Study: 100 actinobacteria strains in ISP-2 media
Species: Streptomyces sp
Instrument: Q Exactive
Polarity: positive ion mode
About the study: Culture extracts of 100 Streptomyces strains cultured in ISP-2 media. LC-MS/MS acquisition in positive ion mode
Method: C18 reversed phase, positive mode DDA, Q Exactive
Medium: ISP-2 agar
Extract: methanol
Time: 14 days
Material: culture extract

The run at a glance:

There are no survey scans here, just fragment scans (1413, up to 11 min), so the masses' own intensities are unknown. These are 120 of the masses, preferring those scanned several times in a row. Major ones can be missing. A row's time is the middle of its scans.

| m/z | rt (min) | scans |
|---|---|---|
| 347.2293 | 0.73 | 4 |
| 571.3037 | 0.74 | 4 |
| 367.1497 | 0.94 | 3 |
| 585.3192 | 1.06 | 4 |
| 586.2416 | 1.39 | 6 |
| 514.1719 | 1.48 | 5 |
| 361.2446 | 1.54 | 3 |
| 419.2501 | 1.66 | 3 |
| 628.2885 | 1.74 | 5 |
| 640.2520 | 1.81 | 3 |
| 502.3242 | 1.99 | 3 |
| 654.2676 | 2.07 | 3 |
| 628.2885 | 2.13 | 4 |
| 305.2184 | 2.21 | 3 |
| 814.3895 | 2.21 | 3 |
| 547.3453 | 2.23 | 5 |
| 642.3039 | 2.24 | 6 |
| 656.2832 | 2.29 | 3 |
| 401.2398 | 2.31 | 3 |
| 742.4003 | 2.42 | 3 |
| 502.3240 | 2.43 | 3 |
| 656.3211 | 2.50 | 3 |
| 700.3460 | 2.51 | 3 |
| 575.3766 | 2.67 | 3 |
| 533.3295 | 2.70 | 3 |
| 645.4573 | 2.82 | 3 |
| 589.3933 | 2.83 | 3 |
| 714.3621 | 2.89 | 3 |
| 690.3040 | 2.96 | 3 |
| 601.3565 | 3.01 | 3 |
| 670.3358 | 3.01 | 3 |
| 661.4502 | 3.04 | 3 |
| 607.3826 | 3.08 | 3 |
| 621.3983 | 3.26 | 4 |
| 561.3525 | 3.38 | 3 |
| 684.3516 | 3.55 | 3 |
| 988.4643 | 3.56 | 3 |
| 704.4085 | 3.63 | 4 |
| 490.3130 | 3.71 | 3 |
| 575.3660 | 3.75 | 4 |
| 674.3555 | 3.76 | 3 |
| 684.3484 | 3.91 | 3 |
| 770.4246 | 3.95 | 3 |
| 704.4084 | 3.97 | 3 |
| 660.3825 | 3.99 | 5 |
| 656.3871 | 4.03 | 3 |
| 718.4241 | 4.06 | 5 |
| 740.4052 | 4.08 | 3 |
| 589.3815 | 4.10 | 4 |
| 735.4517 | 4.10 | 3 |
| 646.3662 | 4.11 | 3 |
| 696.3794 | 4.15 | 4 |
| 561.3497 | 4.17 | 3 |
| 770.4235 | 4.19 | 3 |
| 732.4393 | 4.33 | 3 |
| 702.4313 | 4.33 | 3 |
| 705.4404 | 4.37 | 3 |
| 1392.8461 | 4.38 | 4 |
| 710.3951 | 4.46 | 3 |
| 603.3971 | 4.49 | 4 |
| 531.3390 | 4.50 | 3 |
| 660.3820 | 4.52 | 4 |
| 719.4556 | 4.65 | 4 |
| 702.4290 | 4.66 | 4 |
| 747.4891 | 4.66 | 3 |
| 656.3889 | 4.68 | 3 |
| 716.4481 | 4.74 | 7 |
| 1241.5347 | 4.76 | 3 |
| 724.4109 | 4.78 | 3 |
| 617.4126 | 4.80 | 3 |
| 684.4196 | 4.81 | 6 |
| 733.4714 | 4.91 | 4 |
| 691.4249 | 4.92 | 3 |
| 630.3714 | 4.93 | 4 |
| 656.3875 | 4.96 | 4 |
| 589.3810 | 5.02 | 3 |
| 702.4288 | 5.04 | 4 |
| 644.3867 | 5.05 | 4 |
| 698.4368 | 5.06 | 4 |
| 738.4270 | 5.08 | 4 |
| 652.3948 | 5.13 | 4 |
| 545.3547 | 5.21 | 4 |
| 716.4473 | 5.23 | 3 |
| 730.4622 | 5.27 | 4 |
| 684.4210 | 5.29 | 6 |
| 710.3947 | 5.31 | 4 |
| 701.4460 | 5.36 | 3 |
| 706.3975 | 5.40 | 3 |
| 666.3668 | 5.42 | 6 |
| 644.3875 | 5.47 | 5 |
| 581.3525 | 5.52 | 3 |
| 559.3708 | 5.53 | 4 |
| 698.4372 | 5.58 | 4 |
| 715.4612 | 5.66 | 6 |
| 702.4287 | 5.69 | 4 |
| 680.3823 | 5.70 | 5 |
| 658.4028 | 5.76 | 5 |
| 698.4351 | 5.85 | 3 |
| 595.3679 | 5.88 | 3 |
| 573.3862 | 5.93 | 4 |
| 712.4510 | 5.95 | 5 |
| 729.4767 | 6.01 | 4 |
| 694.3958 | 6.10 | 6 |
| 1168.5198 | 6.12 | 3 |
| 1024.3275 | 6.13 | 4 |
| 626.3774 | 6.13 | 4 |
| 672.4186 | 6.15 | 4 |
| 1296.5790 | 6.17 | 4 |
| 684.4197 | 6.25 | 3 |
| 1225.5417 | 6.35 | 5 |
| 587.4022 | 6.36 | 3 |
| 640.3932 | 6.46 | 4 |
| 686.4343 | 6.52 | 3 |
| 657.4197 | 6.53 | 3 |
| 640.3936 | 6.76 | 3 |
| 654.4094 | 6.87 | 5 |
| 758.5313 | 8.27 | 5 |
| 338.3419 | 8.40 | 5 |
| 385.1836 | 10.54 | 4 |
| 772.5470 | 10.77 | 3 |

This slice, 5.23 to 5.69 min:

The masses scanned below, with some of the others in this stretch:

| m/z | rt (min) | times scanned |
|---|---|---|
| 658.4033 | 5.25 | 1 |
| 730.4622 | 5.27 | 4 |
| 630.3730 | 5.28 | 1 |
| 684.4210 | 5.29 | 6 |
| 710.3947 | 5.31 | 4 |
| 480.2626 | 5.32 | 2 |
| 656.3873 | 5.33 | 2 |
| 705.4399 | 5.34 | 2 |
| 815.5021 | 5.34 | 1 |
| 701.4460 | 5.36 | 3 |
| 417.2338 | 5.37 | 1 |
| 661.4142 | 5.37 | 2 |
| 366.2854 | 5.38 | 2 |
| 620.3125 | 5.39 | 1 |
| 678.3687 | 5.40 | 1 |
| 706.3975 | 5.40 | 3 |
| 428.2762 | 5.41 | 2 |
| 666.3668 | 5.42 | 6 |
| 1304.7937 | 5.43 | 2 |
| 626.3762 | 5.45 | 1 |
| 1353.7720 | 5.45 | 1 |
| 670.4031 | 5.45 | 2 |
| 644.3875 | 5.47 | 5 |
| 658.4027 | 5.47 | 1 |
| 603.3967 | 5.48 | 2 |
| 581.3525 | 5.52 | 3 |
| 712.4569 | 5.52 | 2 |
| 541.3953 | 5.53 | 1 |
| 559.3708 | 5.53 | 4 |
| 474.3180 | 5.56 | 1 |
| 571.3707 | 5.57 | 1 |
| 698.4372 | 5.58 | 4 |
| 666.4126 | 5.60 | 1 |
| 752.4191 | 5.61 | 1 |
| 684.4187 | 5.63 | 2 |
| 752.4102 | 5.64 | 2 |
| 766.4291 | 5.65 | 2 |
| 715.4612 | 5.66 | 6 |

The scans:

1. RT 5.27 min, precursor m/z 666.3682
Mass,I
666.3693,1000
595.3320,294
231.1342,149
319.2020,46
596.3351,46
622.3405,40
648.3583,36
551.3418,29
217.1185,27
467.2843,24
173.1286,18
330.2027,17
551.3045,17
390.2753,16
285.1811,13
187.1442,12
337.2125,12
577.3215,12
Ion C30H53N5NaO10+, likely [M+Na]+ of C30H53N5O10; structure open. Another ion of the same compound would help confirm this. (p = 0.70).
Fragment ions:
  666.3693 C30H53N5NaO10+ precursor
  648.3583 C30H51N5NaO9+
  622.3405 C28H49N5NaO9+
  231.1342 C10H19N2O4+
  217.1185 C9H17N2O4+
  187.1442 C9H19N2O2+
  173.1286 C8H17N2O2+

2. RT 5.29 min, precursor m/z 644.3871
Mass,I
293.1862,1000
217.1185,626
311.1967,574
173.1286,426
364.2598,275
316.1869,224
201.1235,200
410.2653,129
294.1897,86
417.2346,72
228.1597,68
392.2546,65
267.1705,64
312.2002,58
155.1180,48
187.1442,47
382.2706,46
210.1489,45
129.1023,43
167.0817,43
Comes out with scan 1, and the two masses fit one molecule, C30H53N5O10, as [M+Na]+ there and [M+H]+ here. That would make the ion C30H54N5O10+.
Fragment ions:
  417.2346 C18H33N4O7+
  410.2653 C21H36N3O5+
  392.2546 C21H34N3O4+
  382.2706 C20H36N3O4+
  364.2598 C20H34N3O3+
  316.1869 C14H26N3O5+
  311.1967 C16H27N2O4+
  293.1862 C16H25N2O3+
  267.1705 C14H23N2O3+
  228.1597 C12H22NO3+
  217.1185 C9H17N2O4+
  210.1489 C12H20NO2+
  187.1442 C9H19N2O2+
  173.1286 C8H17N2O2+
  167.0817 C8H11N2O2+
  155.1180 C8H15N2O+
  129.1023 C6H13N2O+

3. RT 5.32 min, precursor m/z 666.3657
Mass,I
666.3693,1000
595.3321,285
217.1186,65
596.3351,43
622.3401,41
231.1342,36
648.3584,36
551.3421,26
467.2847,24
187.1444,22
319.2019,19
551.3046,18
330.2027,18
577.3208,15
Tentative composition C30H53N5NaO10+. Another ion of the same compound would help confirm this. (p = 0.74).
Fragment ions:
  666.3693 C30H53N5NaO10+ precursor
  648.3584 C30H51N5NaO9+
  622.3401 C28H49N5NaO9+
  231.1342 C10H19N2O4+
  217.1186 C9H17N2O4+
  187.1444 C9H19N2O2+

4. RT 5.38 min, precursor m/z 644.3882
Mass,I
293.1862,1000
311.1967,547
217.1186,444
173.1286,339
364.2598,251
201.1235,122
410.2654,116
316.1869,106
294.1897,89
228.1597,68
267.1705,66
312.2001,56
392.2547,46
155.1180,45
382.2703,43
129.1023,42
Comes out with scan 1, and together they fit one molecule, C30H53N5O10, as [M+Na]+ there and [M+H]+ here. That would make the ion C30H54N5O10+.
Fragment ions:
  410.2654 C21H36N3O5+
  392.2547 C21H34N3O4+
  382.2703 C20H36N3O4+
  364.2598 C20H34N3O3+
  316.1869 C14H26N3O5+
  311.1967 C16H27N2O4+
  293.1862 C16H25N2O3+
  267.1705 C14H23N2O3+
  228.1597 C12H22NO3+
  217.1186 C9H17N2O4+
  173.1286 C8H17N2O2+
  155.1180 C8H15N2O+
  129.1023 C6H13N2O+

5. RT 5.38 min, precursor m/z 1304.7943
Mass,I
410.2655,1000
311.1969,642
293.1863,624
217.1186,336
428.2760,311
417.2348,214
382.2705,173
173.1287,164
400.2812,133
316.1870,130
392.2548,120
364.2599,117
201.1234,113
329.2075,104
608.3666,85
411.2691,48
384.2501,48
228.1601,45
Tentative composition C60H110N11O20+. Another ion of the same compound would help confirm this. (p = 0.80).
Fragment ions:
  364.2599 C20H34N3O3+
  293.1863 C16H25N2O3+
  228.1601 C12H22NO3+
  173.1287 C8H17N2O2+

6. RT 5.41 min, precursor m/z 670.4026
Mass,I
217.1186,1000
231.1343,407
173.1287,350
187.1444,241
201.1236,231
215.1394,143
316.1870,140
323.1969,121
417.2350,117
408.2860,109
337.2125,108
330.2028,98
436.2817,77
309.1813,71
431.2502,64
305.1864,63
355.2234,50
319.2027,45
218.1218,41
Tentative composition C32H56N5O10+. (p = 0.75).
Fragment ions:
  436.2817 C23H38N3O5+
  431.2502 C19H35N4O7+
  417.2350 C18H33N4O7+
  408.2860 C22H38N3O4+
  355.2234 C18H31N2O5+
  337.2125 C18H29N2O4+
  330.2028 C15H28N3O5+
  323.1969 C17H27N2O4+
  319.2027 C18H27N2O3+
  316.1870 C14H26N3O5+
  309.1813 C16H25N2O4+
  305.1864 C17H25N2O3+
  231.1343 C10H19N2O4+
  217.1186 C9H17N2O4+
  215.1394 C10H19N2O3+
  187.1444 C9H19N2O2+
  173.1287 C8H17N2O2+

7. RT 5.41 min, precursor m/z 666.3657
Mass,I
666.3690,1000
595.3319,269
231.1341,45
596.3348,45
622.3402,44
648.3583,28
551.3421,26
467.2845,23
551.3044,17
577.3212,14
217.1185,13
Tentative composition C30H53N5NaO10+. Another ion of the same compound would help confirm this. (p = 0.74).
Fragment ions:
  666.3690 C30H53N5NaO10+ precursor
  648.3583 C30H51N5NaO9+
  622.3402 C28H49N5NaO9+
  551.3044 C25H44N4NaO8+
  231.1341 C10H19N2O4+
  217.1185 C9H17N2O4+

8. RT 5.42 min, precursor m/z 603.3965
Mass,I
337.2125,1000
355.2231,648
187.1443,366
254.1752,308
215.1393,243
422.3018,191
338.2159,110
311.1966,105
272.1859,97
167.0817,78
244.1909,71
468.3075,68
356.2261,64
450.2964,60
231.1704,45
Candidate ion formulas, none certain: C29H55N4O9+ 0.16.

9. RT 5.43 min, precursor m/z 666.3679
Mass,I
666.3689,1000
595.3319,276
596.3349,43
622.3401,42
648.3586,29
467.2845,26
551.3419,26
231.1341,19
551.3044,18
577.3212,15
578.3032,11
Tentative composition C30H53N5NaO10+. Another ion of the same compound would help confirm this. (p = 0.80).
Fragment ions:
  666.3689 C30H53N5NaO10+ precursor
  648.3586 C30H51N5NaO9+
  622.3401 C28H49N5NaO9+
  578.3032 C27H45N3NaO9+
  551.3044 C25H44N4NaO8+
  231.1341 C10H19N2O4+

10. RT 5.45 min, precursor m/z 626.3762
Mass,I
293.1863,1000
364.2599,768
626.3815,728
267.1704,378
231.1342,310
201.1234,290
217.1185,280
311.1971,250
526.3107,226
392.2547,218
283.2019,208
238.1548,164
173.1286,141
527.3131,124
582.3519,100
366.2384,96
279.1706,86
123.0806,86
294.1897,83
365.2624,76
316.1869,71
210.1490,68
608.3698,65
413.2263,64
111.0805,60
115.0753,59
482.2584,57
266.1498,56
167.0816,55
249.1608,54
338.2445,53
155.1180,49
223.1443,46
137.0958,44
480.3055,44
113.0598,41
By mass alone: 167.0816 C8H11N2O2+, 123.0806 C8H11O+, 111.0805 C7H11O+.

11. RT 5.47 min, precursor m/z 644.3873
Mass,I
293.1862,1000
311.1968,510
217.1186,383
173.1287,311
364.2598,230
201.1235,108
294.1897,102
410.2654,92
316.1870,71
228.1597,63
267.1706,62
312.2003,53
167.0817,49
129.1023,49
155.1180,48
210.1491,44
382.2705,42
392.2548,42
Comes out with scan 1, and the two masses fit one molecule, C30H53N5O10, as [M+Na]+ there and [M+H]+ here. The ion is then C30H54N5O10+.
Fragment ions:
  410.2654 C21H36N3O5+
  392.2548 C21H34N3O4+
  382.2705 C20H36N3O4+
  364.2598 C20H34N3O3+
  316.1870 C14H26N3O5+
  311.1968 C16H27N2O4+
  293.1862 C16H25N2O3+
  267.1706 C14H23N2O3+
  228.1597 C12H22NO3+
  217.1186 C9H17N2O4+
  210.1491 C12H20NO2+
  173.1287 C8H17N2O2+
  167.0817 C8H11N2O2+
  155.1180 C8H15N2O+
  129.1023 C6H13N2O+

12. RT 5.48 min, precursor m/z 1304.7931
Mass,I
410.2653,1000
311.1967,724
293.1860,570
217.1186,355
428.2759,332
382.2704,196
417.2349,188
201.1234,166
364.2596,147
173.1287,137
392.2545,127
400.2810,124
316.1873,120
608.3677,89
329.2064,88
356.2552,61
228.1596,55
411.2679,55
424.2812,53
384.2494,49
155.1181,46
Ion C60H110N11O20+, likely [2M+NH4]+ of C30H53N5O10; structure open. Another ion of the same compound would help confirm this. (p = 0.70).
Fragment ions:
  364.2596 C20H34N3O3+
  329.2064 C16H29N2O5+
  293.1860 C16H25N2O3+
  228.1596 C12H22NO3+
  173.1287 C8H17N2O2+
  155.1181 C8H15N2O+

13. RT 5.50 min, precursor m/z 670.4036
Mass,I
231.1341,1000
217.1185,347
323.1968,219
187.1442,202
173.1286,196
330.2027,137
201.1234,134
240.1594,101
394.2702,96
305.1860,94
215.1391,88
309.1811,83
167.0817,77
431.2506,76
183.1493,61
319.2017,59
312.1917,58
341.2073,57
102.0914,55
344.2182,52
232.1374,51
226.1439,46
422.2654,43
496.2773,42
Tentative composition C32H56N5O10+. (p = 0.75).
Fragment ions:
  496.2773 C23H38N5O7+
  431.2506 C19H35N4O7+
  422.2654 C22H36N3O5+
  394.2702 C21H36N3O4+
  344.2182 C16H30N3O5+
  341.2073 C17H29N2O5+
  330.2027 C15H28N3O5+
  323.1968 C17H27N2O4+
  319.2017 C18H27N2O3+
  312.1917 C15H26N3O4+
  309.1811 C16H25N2O4+
  305.1860 C17H25N2O3+
  240.1594 C13H22NO3+
  231.1341 C10H19N2O4+
  226.1439 C12H20NO3+
  217.1185 C9H17N2O4+
  215.1391 C10H19N2O3+
  187.1442 C9H19N2O2+
  183.1493 C10H19N2O+
  173.1286 C8H17N2O2+
  167.0817 C8H11N2O2+
  102.0914 C5H12NO+

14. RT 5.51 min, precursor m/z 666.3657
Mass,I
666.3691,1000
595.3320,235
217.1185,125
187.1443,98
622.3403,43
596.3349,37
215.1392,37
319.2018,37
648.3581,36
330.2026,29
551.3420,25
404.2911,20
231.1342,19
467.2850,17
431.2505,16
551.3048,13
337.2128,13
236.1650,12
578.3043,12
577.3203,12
Tentative composition C30H53N5NaO10+. Another ion of the same compound would help confirm this. (p = 0.72).
Fragment ions:
  666.3691 C30H53N5NaO10+ precursor
  648.3581 C30H51N5NaO9+
  622.3403 C28H49N5NaO9+
  236.1650 C14H22NO2+
  231.1342 C10H19N2O4+
  217.1185 C9H17N2O4+
  215.1392 C10H19N2O3+
  187.1443 C9H19N2O2+

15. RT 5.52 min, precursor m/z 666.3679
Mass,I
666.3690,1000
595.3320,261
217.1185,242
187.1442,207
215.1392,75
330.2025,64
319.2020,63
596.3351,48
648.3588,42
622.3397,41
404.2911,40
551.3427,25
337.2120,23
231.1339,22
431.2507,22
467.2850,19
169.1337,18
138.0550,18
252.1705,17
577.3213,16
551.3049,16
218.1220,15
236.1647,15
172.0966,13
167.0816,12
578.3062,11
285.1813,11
Tentative composition C30H53N5NaO10+. Another ion of the same compound would help confirm this. (p = 0.74).
Fragment ions:
  666.3690 C30H53N5NaO10+ precursor
  648.3588 C30H51N5NaO9+
  622.3397 C28H49N5NaO9+
  252.1705 C13H22N3O2+
  236.1647 C14H22NO2+
  231.1339 C10H19N2O4+
  217.1185 C9H17N2O4+
  215.1392 C10H19N2O3+
  187.1442 C9H19N2O2+
  172.0966 C8H14NO3+
  169.1337 C9H17N2O+
  167.0816 C8H11N2O2+
  138.0550 C7H8NO2+

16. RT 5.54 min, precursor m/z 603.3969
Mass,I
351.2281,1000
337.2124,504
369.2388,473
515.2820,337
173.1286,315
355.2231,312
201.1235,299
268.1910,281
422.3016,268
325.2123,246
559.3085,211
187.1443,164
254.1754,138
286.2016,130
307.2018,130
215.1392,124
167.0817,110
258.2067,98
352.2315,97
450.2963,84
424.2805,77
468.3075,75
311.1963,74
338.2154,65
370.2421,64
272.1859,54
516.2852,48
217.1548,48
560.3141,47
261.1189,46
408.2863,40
Candidate ion formulas, none certain: C29H55N4O9+ 0.12.

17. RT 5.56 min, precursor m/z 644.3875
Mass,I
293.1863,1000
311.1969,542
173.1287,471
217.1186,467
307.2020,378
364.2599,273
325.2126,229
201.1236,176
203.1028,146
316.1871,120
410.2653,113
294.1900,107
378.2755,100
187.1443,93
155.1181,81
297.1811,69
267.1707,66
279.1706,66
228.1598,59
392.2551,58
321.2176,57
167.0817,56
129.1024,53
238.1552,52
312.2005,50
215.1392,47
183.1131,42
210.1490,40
This mass peaks at the same time as that of scan 1, and the two masses fit one molecule, C30H53N5O10, as [M+Na]+ there and [M+H]+ here. That would make the ion C30H54N5O10+.
Fragment ions:
  410.2653 C21H36N3O5+
  392.2551 C21H34N3O4+
  378.2755 C21H36N3O3+
  364.2599 C20H34N3O3+
  325.2126 C17H29N2O4+
  321.2176 C18H29N2O3+
  316.1871 C14H26N3O5+
  311.1969 C16H27N2O4+
  307.2020 C17H27N2O3+
  297.1811 C15H25N2O4+
  293.1863 C16H25N2O3+
  279.1706 C15H23N2O3+
  267.1707 C14H23N2O3+
  238.1552 C12H20N3O2+
  228.1598 C12H22NO3+
  217.1186 C9H17N2O4+
  215.1392 C10H19N2O3+
  210.1490 C12H20NO2+
  203.1028 C8H15N2O4+
  187.1443 C9H19N2O2+
  183.1131 C9H15N2O2+
  173.1287 C8H17N2O2+
  167.0817 C8H11N2O2+
  155.1181 C8H15N2O+
  129.1024 C6H13N2O+

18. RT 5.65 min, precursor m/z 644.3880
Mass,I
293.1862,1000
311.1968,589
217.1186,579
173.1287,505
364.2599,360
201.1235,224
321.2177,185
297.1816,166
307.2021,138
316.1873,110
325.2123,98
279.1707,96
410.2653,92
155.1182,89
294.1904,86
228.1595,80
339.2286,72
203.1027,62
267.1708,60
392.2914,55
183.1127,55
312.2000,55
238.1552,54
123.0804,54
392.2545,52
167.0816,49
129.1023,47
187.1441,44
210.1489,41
This mass peaks at the same time as that of scan 1, and together they fit one molecule, C30H53N5O10, as [M+Na]+ there and [M+H]+ here. So this ion is probably C30H54N5O10+.
Fragment ions:
  410.2653 C21H36N3O5+
  392.2914 C22H38N3O3+
  392.2545 C21H34N3O4+
  364.2599 C20H34N3O3+
  339.2286 C18H31N2O4+
  325.2123 C17H29N2O4+
  321.2177 C18H29N2O3+
  316.1873 C14H26N3O5+
  311.1968 C16H27N2O4+
  307.2021 C17H27N2O3+
  297.1816 C15H25N2O4+
  293.1862 C16H25N2O3+
  279.1707 C15H23N2O3+
  267.1708 C14H23N2O3+
  238.1552 C12H20N3O2+
  228.1595 C12H22NO3+
  217.1186 C9H17N2O4+
  210.1489 C12H20NO2+
  203.1027 C8H15N2O4+
  187.1441 C9H19N2O2+
  183.1127 C9H15N2O2+
  173.1287 C8H17N2O2+
  167.0816 C8H11N2O2+
  155.1182 C8H15N2O+
  129.1023 C6H13N2O+
  123.0804 C8H11O+

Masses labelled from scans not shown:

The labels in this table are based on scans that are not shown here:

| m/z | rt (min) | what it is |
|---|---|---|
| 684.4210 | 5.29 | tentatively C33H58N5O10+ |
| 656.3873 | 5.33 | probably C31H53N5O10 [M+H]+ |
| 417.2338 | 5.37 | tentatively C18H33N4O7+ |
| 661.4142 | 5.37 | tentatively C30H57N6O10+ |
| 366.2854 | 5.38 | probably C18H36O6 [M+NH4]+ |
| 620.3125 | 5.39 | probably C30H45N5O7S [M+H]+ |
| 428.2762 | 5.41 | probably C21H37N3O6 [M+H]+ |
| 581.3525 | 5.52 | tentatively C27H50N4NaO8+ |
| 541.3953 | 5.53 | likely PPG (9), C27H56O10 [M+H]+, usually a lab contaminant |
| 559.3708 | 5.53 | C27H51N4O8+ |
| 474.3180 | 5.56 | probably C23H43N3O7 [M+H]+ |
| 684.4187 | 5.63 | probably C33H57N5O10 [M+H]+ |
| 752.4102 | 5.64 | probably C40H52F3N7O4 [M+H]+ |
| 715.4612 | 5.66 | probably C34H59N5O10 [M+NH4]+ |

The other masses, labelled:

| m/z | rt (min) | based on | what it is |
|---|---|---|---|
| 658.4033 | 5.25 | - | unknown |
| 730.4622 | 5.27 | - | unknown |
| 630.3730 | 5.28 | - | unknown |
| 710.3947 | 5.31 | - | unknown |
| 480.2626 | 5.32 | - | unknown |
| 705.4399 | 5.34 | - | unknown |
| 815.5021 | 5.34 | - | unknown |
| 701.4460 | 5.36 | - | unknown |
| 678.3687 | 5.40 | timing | probably [M+Na]+ of the molecule that gives 656.3873 (C31H53N5O10) |
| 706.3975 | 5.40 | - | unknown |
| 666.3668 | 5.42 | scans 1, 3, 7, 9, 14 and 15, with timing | probably [M+Na]+ of the molecule that gives 644.3875 (C30H53N5O10) |
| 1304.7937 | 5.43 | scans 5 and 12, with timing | probably [2M+NH4]+ of the molecule that gives 644.3875 (C30H53N5O10) |
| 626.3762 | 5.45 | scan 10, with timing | probably [M+H-H2O]+ of the molecule that gives 644.3875 (C30H53N5O10) |
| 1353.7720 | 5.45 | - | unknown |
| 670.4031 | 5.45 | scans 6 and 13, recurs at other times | tentatively C32H56N5O10+ (perhaps background, or a peak's tail) |
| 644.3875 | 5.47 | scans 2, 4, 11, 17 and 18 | probably C30H53N5O10 [M+H]+ |
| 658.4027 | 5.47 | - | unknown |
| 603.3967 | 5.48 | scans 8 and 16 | unknown |
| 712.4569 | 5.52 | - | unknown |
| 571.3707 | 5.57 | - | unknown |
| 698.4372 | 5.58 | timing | probably [M+H]+ of the molecule that gives 715.4612 (C34H59N5O10) |
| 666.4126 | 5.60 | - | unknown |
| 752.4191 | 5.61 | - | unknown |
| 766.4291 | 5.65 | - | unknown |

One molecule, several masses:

- At 5.33 min, 2 masses probably come from one molecule, C31H53N5O10: 656.3873 [M+H]+ and 678.3687 [M+Na]+.
- At 5.47 min, 4 masses probably come from one molecule, C30H53N5O10: 644.3875 [M+H]+, 666.3668 [M+Na]+, 626.3762 [M+H-H2O]+ and 1304.7937 [2M+NH4]+.
- At 5.66 min, 2 masses probably come from one molecule, C34H59N5O10: 715.4612 [M+NH4]+ and 698.4372 [M+H]+.